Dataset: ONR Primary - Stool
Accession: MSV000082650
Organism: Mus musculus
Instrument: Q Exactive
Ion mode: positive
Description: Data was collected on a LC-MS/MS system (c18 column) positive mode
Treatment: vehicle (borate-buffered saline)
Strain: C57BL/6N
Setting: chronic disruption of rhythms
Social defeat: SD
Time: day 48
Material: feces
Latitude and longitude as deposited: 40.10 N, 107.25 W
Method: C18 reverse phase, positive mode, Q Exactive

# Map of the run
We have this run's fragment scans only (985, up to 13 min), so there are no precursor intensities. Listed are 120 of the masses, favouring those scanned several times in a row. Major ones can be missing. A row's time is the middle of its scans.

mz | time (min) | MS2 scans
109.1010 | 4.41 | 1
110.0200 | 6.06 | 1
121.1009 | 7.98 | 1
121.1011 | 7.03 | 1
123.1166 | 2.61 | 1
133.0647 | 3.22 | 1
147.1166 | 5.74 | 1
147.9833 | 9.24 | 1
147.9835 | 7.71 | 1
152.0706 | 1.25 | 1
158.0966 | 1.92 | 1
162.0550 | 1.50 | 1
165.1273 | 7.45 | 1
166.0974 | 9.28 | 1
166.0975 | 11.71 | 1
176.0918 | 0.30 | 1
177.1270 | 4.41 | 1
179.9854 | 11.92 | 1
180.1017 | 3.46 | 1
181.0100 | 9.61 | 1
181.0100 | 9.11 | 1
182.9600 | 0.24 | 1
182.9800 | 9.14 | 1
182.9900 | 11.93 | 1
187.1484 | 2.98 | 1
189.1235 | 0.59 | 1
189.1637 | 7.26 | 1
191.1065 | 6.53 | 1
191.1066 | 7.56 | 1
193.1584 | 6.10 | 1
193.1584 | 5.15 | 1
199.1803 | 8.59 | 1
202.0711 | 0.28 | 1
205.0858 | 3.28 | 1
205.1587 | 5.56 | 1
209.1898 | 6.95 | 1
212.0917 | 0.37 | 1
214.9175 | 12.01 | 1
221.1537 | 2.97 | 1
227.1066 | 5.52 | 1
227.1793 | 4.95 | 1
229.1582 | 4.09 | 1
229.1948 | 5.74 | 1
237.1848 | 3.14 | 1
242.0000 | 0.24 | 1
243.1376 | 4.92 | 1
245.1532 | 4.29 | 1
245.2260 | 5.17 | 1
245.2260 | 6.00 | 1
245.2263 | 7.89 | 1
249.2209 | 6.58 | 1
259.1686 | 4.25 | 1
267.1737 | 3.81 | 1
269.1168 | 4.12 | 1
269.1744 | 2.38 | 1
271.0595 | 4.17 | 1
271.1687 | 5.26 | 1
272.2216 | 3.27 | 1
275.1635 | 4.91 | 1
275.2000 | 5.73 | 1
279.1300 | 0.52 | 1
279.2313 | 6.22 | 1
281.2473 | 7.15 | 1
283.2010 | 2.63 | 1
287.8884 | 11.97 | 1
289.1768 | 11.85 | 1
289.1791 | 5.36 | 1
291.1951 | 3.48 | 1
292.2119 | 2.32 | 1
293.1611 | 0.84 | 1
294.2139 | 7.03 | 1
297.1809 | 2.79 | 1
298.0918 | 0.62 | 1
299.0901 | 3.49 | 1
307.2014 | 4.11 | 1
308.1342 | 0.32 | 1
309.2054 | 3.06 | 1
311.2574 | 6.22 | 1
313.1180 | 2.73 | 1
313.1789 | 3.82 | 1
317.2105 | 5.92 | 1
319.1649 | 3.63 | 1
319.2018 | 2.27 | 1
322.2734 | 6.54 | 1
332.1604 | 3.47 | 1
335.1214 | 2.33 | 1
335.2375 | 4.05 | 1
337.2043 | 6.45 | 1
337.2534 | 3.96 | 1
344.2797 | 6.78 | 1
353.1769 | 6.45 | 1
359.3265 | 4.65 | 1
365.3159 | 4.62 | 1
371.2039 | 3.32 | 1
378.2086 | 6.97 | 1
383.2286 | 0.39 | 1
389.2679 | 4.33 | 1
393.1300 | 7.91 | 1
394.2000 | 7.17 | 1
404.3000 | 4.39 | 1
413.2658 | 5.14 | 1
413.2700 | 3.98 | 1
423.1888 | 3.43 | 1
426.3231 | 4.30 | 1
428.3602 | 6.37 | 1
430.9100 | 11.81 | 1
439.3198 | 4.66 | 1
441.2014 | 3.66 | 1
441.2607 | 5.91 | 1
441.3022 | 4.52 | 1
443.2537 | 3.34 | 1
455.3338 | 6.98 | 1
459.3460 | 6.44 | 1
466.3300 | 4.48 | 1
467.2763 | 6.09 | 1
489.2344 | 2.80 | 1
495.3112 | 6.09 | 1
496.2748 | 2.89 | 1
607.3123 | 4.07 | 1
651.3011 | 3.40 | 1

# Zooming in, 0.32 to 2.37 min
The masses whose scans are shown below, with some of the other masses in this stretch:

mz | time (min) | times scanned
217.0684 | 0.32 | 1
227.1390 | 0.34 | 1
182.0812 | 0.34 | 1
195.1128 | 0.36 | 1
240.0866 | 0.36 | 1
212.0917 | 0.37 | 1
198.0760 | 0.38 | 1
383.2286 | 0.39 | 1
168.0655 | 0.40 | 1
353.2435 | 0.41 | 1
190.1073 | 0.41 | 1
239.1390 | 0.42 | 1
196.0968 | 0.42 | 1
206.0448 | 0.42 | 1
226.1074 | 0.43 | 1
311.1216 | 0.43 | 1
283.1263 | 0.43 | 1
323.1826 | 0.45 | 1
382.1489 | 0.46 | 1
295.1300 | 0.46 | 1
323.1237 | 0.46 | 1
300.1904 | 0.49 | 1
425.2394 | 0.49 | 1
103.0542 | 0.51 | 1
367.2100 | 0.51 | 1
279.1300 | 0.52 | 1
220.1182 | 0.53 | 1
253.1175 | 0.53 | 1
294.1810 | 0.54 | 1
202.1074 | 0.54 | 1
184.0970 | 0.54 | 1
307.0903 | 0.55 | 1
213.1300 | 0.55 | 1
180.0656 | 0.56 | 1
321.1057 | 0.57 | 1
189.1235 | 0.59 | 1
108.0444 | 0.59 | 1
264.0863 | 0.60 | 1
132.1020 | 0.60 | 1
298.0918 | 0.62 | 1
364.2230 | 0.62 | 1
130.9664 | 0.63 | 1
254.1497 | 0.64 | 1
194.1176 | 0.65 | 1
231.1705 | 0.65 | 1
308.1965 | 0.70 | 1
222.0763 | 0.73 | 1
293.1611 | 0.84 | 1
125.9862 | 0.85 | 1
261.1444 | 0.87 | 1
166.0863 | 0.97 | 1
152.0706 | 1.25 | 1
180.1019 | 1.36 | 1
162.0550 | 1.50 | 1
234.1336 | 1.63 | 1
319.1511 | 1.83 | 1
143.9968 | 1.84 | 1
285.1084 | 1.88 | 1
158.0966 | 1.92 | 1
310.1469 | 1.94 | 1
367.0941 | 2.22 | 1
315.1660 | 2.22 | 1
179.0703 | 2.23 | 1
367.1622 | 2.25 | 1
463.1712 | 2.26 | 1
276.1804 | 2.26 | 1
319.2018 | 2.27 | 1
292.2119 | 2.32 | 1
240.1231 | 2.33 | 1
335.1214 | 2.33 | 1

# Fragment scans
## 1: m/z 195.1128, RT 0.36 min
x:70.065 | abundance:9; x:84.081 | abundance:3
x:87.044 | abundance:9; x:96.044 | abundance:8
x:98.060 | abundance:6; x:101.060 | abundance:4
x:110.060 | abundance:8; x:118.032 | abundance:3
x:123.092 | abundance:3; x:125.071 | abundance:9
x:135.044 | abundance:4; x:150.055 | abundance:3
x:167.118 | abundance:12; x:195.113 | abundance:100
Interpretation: Best ion formula, uncertain: C10H15N2O2+.
Peak formulas, by exact mass: 195.113 C10H15N2O2+ (precursor) | 167.118 C9H15N2O+ | 150.055 C8H8NO2+ | 135.044 C8H7O2+ | 125.071 C6H9N2O+ | 123.092 C7H11N2+ | 110.060 C6H8NO+ | 101.060 C5H9O2+ | 98.060 C5H8NO+ | 96.044 C5H6NO+ | 87.044 C4H7O2+ | 84.081 C5H10N+ | 70.065 C4H8N+

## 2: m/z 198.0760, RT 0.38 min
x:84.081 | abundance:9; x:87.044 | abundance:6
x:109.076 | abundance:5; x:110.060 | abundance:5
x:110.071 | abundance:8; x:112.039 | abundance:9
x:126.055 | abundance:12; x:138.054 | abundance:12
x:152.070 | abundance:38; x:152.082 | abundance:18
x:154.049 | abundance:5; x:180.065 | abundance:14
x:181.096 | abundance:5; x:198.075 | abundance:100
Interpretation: Composition C9H12NO4+; not identified further.
Peak formulas, by exact mass: 198.075 C9H12NO4+ (precursor) | 180.065 C9H10NO3+ | 154.049 C7H8NO3+ | 152.070 C8H10NO2+ | 138.054 C7H8NO2+ | 126.055 C6H8NO2+ | 112.039 C5H6NO2+ | 110.060 C6H8NO+ | 87.044 C4H7O2+ | 84.081 C5H10N+

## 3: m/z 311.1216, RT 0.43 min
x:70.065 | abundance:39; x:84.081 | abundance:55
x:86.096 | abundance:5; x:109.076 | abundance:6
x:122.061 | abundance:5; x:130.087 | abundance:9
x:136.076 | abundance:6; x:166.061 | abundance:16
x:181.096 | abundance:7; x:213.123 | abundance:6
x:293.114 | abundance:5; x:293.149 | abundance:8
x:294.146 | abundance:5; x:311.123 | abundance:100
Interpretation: Best ion formula, uncertain: C12H20N2NaO6+. This ion alone may not settle the call.
Peak formulas, by exact mass: 311.123 C12H20N2NaO6+ (precursor) | 213.123 C10H17N2O3+ | 181.096 C9H13N2O2+ | 136.076 C8H10NO+ | 130.087 C6H12NO2+ | 122.061 C7H8NO+ | 109.076 C6H9N2+ | 86.096 C5H12N+ | 84.081 C5H10N+ | 70.065 C4H8N+

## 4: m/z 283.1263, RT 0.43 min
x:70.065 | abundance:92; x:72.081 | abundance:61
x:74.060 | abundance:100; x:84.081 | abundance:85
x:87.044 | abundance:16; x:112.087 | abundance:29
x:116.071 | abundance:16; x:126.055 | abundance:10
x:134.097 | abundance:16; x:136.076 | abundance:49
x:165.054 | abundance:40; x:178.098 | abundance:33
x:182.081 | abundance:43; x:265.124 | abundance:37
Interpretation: Small ions: 126.055 C6H8NO2+, 116.071 C5H10NO2+, 112.087 C5H10N3+, 87.044 C4H7O2+, 84.081 C5H10N+, 74.060 C3H8NO+, 72.081 C4H10N+, 70.065 C4H8N+. Commonly read as 84.081 (lysine or pipecolate immonium), 70.065 (proline immonium), though other structures fit.

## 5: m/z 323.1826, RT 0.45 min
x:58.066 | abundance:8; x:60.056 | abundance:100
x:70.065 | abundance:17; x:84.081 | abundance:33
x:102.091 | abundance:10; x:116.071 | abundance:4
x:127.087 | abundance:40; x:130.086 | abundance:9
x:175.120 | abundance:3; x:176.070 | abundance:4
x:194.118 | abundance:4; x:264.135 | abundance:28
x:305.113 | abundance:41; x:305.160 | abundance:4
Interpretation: Small ions: 130.086 C6H12NO2+, 127.087 C6H11N2O+, 102.091 C5H12NO+, 84.081 C5H10N+, 70.065 C4H8N+, 58.066 C3H8N+. Commonly read as 84.081 (lysine or pipecolate immonium), 70.065 (proline immonium), though other structures fit.

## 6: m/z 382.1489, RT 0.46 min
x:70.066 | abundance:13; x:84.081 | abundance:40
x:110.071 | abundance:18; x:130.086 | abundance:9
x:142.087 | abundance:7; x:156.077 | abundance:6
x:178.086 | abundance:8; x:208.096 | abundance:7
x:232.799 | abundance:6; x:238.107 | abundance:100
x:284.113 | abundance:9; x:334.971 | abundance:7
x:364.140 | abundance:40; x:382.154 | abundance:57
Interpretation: Small ions: 156.077 C6H10N3O2+, 142.087 C7H12NO2+, 130.086 C6H12NO2+, 110.071 C5H8N3+, 84.081 C5H10N+, 70.066 C4H8N+. Commonly read as 110.071 (histidine immonium), 84.081 (lysine or pipecolate immonium), though other structures fit.

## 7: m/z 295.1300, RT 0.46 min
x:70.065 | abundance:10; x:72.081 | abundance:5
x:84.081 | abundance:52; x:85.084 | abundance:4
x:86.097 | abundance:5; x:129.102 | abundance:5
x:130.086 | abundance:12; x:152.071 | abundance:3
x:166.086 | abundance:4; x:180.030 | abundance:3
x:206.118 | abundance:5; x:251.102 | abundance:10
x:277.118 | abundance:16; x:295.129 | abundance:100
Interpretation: Likely formula C14H18N2O5 ([M+H]+, ion C14H19N2O5+).
Peak formulas, by exact mass: 295.129 C14H19N2O5+ (precursor) | 277.118 C14H17N2O4+ | 251.102 C12H15N2O4+ | 206.118 C12H16NO2+ | 166.086 C9H12NO2+ | 152.071 C8H10NO2+ | 130.086 C6H12NO2+ | 129.102 C6H13N2O+ | 86.097 C5H12N+ | 84.081 C5H10N+ | 72.081 C4H10N+ | 70.065 C4H8N+
Structure candidates for C14H18N2O5 [M+H]+, most likely first: 0.33 2-[(5-amino-1-carboxypentyl)carbamoyl]benzoic acid, NCCCCC(NC(=O)c1ccccc1C(=O)O)C(=O)O | 0.08 2-[[(5S)-5-amino-5-carboxypentyl]carbamoyl]benzoic acid, NC(CCCCNC(=O)c1ccccc1C(=O)O)C(=O)O | 0.59 not listed

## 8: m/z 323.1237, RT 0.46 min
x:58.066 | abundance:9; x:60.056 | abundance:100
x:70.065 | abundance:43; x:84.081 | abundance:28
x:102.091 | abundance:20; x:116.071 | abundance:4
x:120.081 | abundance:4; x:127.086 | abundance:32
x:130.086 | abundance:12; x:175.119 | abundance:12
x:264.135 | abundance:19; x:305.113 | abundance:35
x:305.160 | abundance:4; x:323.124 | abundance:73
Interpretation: Best ion formula, uncertain: C15H19N2O6+. This scan alone may not settle the call.
Peak formulas, by exact mass: 323.124 C15H19N2O6+ (precursor) | 305.113 C15H17N2O5+ | 130.086 C6H12NO2+ | 127.086 C6H11N2O+ | 120.081 C8H10N+ | 116.071 C5H10NO2+ | 102.091 C5H12NO+ | 84.081 C5H10N+ | 70.065 C4H8N+ | 58.066 C3H8N+

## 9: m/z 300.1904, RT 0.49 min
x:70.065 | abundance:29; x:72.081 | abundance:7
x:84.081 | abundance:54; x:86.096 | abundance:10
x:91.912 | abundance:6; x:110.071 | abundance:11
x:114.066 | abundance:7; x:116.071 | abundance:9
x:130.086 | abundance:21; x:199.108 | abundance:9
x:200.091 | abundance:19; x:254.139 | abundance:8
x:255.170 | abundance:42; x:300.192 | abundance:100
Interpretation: Best ion formula, uncertain: C14H26N3O4+. This scan alone may not settle the call.
Peak formulas, by exact mass: 300.192 C14H26N3O4+ (precursor) | 255.170 C13H23N2O3+ | 254.139 C13H20NO4+ | 200.091 C9H14NO4+ | 199.108 C9H15N2O3+ | 130.086 C6H12NO2+ | 116.071 C5H10NO2+ | 114.066 C4H8N3O+ | 110.071 C5H8N3+ | 86.096 C5H12N+ | 84.081 C5H10N+ | 72.081 C4H10N+ | 70.065 C4H8N+

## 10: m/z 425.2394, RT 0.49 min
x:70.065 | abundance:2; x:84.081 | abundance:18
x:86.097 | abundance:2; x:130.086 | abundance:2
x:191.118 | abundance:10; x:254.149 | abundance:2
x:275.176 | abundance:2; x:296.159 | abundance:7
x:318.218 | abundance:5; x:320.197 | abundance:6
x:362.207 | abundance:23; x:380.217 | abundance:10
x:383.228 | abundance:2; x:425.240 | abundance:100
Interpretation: Likely formula C20H32N4O6 ([M+H]+, ion C20H33N4O6+). Likely class: Carboxylic acids and derivatives.
Peak formulas, by exact mass: 425.240 C20H33N4O6+ (precursor) | 383.228 C18H31N4O5+ | 380.217 C19H30N3O5+ | 362.207 C19H28N3O4+ | 320.197 C17H26N3O3+ | 318.218 C18H28N3O2+ | 275.176 C16H23N2O2+ | 254.149 C12H20N3O3+ | 191.118 C11H15N2O+ | 130.086 C6H12NO2+ | 86.097 C5H12N+ | 84.081 C5H10N+ | 70.065 C4H8N+

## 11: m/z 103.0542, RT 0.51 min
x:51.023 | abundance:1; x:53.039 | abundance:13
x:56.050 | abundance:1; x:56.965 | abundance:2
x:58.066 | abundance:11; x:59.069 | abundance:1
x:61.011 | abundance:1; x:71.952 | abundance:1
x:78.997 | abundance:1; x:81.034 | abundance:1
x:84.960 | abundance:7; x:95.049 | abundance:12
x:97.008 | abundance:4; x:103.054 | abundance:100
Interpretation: Composition C8H7+; not identified further. This scan alone may not settle the call.

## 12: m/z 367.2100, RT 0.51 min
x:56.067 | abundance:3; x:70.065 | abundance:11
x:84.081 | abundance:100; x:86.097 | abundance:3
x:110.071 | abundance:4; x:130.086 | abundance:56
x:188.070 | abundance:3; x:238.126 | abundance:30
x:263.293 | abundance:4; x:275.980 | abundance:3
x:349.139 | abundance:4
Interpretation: Small ions: 130.086 C6H12NO2+, 84.081 C5H10N+, 70.065 C4H8N+. Commonly read as 84.081 (lysine or pipecolate immonium), though other structures fit.

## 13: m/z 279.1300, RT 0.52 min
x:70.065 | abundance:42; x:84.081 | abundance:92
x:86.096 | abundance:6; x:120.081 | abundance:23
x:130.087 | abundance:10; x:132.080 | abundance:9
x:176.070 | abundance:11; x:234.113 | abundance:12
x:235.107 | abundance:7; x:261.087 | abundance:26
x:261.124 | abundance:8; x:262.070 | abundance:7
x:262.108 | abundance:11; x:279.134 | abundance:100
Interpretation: Small ions: 130.087 C6H12NO2+, 120.081 C8H10N+, 86.096 C5H12N+, 84.081 C5H10N+, 70.065 C4H8N+. Commonly read as 120.081 (phenylalanine immonium), 84.081 (lysine or pipecolate immonium), 70.065 (proline immonium), though other structures fit.

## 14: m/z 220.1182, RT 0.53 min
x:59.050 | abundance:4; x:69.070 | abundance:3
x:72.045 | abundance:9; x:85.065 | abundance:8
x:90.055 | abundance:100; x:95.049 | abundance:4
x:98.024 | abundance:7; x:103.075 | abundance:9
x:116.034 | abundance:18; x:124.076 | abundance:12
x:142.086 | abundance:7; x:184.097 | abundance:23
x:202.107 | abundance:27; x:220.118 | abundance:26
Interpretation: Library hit: pantothenic acid; C9H17NO5; [M+H]+; OC(=O)CCNC(=O)C(O)C(C)(C)CO.
Peak formulas, by exact mass: 220.118 C9H18NO5+ (precursor) | 202.107 C9H16NO4+ | 184.097 C9H14NO3+ | 142.086 C7H12NO2+ | 124.076 C7H10NO+ | 116.034 C4H6NO3+ (piece *C(=O)NCCC(=O)O) | 103.075 C5H11O2+ (piece *C(O)C(C)(C)CO) | 98.024 C4H4NO2+ | 95.049 C6H7O+ | 90.055 C3H8NO2+ | 85.065 C5H9O+ | 72.045 C3H6NO+ | 69.070 C5H9+ | 59.050 C3H7O+

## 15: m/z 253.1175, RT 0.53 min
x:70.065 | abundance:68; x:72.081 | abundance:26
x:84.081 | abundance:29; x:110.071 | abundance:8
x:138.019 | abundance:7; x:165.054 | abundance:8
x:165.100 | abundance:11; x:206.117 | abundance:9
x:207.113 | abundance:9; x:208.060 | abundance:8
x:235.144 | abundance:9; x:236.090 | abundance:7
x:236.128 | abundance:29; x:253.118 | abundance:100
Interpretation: Best ion formula, uncertain: C12H17N2O4+.
Peak formulas, by exact mass: 253.118 C12H17N2O4+ (precursor) | 208.060 C10H10NO4+ | 207.113 C11H15N2O2+ | 165.054 C9H9O3+ | 138.019 C6H4NO3+ | 84.081 C5H10N+ | 72.081 C4H10N+ | 70.065 C4H8N+
Structure candidates for C12H16N2O4 [M+H]+, most likely first: 0.08 CC(N)C(=O)NC(Cc1ccc(O)cc1)C(=O)O | 0.04 H-Beta-Ala-Tyr-OH, NCCC(=O)NC(Cc1ccc(O)cc1)C(=O)O | 0.88 not listed

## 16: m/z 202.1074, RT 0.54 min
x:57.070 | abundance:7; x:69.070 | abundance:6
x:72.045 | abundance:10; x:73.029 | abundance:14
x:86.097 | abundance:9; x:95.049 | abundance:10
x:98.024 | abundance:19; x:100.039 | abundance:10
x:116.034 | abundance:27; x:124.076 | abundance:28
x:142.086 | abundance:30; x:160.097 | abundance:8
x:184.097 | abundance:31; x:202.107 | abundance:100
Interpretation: Appears at about the same time as scan 14, and the two masses fit one molecule, C9H17NO5, as [M+H]+ there and [M+H-H2O]+ here. That would make the ion C9H16NO4+.
Peak formulas, by exact mass: 202.107 C9H16NO4+ (precursor) | 184.097 C9H14NO3+ | 160.097 C7H14NO3+ | 142.086 C7H12NO2+ | 124.076 C7H10NO+ | 116.034 C4H6NO3+ | 100.039 C4H6NO2+ | 98.024 C4H4NO2+ | 95.049 C6H7O+ | 86.097 C5H12N+ | 73.029 C3H5O2+ | 72.045 C3H6NO+ | 69.070 C5H9+ | 57.070 C4H9+

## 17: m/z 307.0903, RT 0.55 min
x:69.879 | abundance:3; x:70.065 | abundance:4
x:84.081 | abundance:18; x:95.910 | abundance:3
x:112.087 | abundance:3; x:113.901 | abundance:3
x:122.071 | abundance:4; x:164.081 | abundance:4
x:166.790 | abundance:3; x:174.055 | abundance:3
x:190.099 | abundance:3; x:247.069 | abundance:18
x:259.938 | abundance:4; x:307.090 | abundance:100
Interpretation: Best ion formula, uncertain: C12H16N2NaO6+. This scan alone may not settle the call.
Peak formulas, by exact mass: 307.090 C12H16N2NaO6+ (precursor) | 247.069 C10H12N2NaO4+ | 174.055 C10H8NO2+ | 84.081 C5H10N+ | 70.065 C4H8N+

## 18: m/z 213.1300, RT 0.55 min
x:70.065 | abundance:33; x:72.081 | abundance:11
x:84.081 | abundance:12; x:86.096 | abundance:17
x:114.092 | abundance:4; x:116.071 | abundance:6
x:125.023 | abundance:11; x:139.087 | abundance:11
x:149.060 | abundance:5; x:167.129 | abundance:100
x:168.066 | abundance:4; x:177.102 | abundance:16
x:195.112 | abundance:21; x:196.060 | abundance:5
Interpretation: Unknown.

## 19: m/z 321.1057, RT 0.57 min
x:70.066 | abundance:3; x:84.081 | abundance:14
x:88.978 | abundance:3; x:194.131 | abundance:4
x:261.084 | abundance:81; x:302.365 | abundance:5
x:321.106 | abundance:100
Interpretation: Best ion formula, uncertain: C13H18N2NaO6+. This scan alone may not settle the call.
Peak formulas, by exact mass: 321.106 C13H18N2NaO6+ (precursor) | 261.084 C11H14N2NaO4+ | 84.081 C5H10N+ | 70.066 C4H8N+

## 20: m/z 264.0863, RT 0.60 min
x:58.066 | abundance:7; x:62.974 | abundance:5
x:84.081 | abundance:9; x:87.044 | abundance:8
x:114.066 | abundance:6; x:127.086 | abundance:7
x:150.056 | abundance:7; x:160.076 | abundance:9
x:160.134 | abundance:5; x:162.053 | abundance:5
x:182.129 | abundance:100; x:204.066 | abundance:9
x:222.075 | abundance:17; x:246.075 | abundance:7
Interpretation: Best ion formula, uncertain: C13H14NO5+. This ion alone may not settle the call.

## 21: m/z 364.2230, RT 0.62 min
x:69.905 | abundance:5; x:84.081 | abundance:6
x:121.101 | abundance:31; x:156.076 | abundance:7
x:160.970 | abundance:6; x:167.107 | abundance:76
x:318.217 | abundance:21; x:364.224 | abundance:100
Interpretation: Best ion formula, uncertain: C19H30N3O4+.
Peak formulas, by exact mass: 364.224 C19H30N3O4+ (precursor) | 318.217 C18H28N3O2+ | 167.107 C10H15O2+ | 156.076 C6H10N3O2+ | 121.101 C9H13+ | 84.081 C5H10N+

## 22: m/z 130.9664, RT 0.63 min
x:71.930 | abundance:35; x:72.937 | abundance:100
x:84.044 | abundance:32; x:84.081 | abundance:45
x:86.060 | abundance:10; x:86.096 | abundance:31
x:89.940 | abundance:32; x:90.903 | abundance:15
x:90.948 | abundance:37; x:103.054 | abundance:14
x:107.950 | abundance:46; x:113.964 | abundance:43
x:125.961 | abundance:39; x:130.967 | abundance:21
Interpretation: Reads as inorganic or metal-containing ion.

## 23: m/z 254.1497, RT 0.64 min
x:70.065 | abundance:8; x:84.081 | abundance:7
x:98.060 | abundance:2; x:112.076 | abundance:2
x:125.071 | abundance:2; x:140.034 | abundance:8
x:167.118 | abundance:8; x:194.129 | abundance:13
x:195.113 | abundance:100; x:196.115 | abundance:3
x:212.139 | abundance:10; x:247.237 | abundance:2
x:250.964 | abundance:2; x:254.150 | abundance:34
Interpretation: Likely formula C12H19N3O3 ([M+H]+, ion C12H20N3O3+).
Peak formulas, by exact mass: 254.150 C12H20N3O3+ (precursor) | 212.139 C10H18N3O2+ | 195.113 C10H15N2O2+ | 194.129 C10H16N3O+ | 167.118 C9H15N2O+ | 140.034 C6H6NO3+ | 84.081 C5H10N+ | 70.065 C4H8N+
Structure candidates for C12H19N3O3 [M+H]+, most likely first: 0.22 CC(=O)NCCCC1NC(=O)C2CCCN2C1=O (in silico) | 0.78 not listed

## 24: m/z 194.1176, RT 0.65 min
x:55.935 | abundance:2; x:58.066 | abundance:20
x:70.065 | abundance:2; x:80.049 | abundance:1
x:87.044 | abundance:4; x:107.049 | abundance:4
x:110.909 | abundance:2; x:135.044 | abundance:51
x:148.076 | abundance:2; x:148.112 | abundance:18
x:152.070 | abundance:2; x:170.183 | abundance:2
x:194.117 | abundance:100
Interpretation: Tentatively (4-carboxyphenyl)methyl-trimethylazanium, C[N+](C)(C)Cc1ccc(C(=O)O)cc1 (C11H16NO2, [M]+).
Peak formulas, by exact mass: 194.117 C11H16NO2+ (precursor) | 148.112 C10H14N+ | 148.076 C9H10NO+ | 135.044 C8H7O2+ | 107.049 C7H7O+ | 87.044 C4H7O2+ | 58.066 C3H8N+
Structure candidates for C11H16NO2 [M]+, most likely first: 0.55 (4-carboxyphenyl)methyl-trimethylazanium, C[N+](C)(C)Cc1ccc(C(=O)O)cc1 | 0.06 (3-carboxyphenyl)methyl-trimethylazanium, C[N+](C)(C)Cc1cccc(C(=O)O)c1 | 0.39 not listed

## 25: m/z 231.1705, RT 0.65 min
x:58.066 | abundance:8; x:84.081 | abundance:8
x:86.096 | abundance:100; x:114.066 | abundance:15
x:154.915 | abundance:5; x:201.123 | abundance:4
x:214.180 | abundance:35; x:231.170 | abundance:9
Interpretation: Best ion formula, uncertain: C11H23N2O3+.
Peak formulas, by exact mass: 231.170 C11H23N2O3+ (precursor) | 201.123 C9H17N2O3+ | 86.096 C5H12N+ | 84.081 C5H10N+ | 58.066 C3H8N+

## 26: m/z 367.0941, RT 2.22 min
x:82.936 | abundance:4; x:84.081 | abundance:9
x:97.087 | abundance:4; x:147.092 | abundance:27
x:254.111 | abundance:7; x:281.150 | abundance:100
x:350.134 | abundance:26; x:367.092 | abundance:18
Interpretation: Small ions: 147.092 C9H11N2+, 84.081 C5H10N+.

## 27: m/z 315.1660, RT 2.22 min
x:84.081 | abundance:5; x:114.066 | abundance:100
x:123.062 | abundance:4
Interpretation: Likely formula C13H22N4O5 ([M+H]+, ion C13H23N4O5+). This scan alone may not settle the call.
Peak formulas, by exact mass: 114.066 C4H8N3O+ | 84.081 C5H10N+

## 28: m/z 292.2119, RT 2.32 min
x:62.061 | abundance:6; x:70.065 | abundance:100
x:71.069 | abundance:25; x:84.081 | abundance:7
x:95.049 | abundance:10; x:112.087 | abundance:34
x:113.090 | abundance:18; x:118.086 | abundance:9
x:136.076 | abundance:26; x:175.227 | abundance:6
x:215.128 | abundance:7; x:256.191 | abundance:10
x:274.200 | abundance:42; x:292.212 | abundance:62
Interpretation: Likely formula C14H29NO5 ([M+H]+, ion C14H30NO5+).
Peak formulas, by exact mass: 292.212 C14H30NO5+ (precursor) | 274.200 C14H28NO4+ | 256.191 C14H26NO3+ | 215.128 C11H19O4+ | 136.076 C8H10NO+ | 118.086 C5H12NO2+ | 95.049 C6H7O+ | 84.081 C5H10N+ | 70.065 C4H8N+ | 62.061 C2H8NO+

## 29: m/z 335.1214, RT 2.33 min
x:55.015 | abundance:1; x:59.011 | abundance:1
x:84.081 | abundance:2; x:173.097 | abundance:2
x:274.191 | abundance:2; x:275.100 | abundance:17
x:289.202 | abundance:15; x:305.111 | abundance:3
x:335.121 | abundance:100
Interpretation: Composition C14H20N2NaO6+; not identified further. This ion alone may not settle the call.
Peak formulas, by exact mass: 335.121 C14H20N2NaO6+ (precursor) | 305.111 C13H18N2NaO5+ | 275.100 C12H16N2NaO4+ | 173.097 C12H13O+ | 84.081 C5H10N+ | 55.015 CH4NaO+

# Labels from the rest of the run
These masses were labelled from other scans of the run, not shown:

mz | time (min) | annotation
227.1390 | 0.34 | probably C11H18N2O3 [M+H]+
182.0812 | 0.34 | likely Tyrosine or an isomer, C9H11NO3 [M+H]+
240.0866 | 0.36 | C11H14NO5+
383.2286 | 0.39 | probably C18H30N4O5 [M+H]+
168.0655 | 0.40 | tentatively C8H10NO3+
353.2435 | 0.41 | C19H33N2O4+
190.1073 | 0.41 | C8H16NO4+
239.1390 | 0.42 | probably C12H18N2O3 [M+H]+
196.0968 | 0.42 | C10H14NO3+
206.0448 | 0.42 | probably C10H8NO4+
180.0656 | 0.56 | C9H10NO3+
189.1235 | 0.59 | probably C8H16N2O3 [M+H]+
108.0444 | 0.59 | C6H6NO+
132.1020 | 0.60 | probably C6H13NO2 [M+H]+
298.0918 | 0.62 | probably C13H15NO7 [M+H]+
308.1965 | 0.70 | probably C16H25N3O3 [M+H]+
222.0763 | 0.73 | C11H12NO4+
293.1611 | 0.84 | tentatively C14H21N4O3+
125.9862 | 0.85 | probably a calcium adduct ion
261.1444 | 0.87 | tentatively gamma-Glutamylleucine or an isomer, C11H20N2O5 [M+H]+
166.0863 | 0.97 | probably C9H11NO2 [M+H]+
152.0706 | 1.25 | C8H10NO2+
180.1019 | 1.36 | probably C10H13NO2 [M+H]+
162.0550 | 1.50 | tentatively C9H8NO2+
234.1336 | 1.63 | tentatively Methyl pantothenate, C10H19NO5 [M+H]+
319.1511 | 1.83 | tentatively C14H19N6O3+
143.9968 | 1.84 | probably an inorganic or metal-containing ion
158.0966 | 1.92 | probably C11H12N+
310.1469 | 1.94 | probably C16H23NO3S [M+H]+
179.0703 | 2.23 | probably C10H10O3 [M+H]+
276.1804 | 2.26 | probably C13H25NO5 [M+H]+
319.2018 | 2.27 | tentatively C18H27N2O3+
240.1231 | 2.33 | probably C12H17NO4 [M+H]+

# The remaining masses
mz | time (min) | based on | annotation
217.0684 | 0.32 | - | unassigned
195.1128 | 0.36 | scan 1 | tentatively C10H15N2O2+
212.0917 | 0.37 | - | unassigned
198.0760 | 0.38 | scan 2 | C9H12NO4+
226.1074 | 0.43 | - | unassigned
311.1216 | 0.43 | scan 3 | tentatively C12H20N2NaO6+
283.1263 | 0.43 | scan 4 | unassigned
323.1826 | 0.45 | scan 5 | unassigned
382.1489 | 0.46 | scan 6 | unassigned
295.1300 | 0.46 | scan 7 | probably C14H18N2O5 [M+H]+
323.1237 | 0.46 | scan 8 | tentatively C15H19N2O6+
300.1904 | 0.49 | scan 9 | tentatively C14H26N3O4+
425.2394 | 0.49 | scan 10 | probably C20H32N4O6 [M+H]+
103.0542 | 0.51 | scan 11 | probably C8H7+
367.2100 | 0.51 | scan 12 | unassigned
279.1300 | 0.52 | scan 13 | unassigned
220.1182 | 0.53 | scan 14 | putatively pantothenic acid, C9H17NO5 [M+H]+
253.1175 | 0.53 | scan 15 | tentatively C12H17N2O4+
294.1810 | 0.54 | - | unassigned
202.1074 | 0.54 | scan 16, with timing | probably [M+H-H2O]+ of the molecule that gives 220.1182 (putatively pantothenic acid)
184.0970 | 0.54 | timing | probably [M+H-2H2O]+ of the molecule that gives 220.1182 (putatively pantothenic acid)
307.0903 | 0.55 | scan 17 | tentatively C12H16N2NaO6+
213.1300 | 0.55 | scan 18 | unassigned
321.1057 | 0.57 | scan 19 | tentatively C13H18N2NaO6+
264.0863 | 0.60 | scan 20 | tentatively C13H14NO5+
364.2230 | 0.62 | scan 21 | tentatively C19H30N3O4+
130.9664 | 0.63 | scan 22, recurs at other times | probably an inorganic or metal-containing ion (perhaps background, or a peak's tail)
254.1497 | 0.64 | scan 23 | probably C12H19N3O3 [M+H]+
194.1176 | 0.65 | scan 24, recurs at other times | tentatively (4-carboxyphenyl)methyl-trimethylazanium, C11H16NO2 [M]+, usually a lab contaminant (perhaps background, or a peak's tail)
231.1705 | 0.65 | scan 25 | tentatively C11H23N2O3+
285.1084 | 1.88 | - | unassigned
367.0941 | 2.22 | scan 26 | unassigned
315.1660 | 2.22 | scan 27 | probably C13H22N4O5 [M+H]+
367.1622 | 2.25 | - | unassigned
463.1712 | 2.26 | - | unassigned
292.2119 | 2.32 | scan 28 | probably C14H29NO5 [M+H]+
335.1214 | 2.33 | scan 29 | probably C14H20N2NaO6+

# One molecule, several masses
- At 0.53 min, 3 masses probably come from one molecule, putatively pantothenic acid (C9H17NO5): 220.1182 [M+H]+, 202.1074 [M+H-H2O]+ and 184.0970 [M+H-2H2O]+.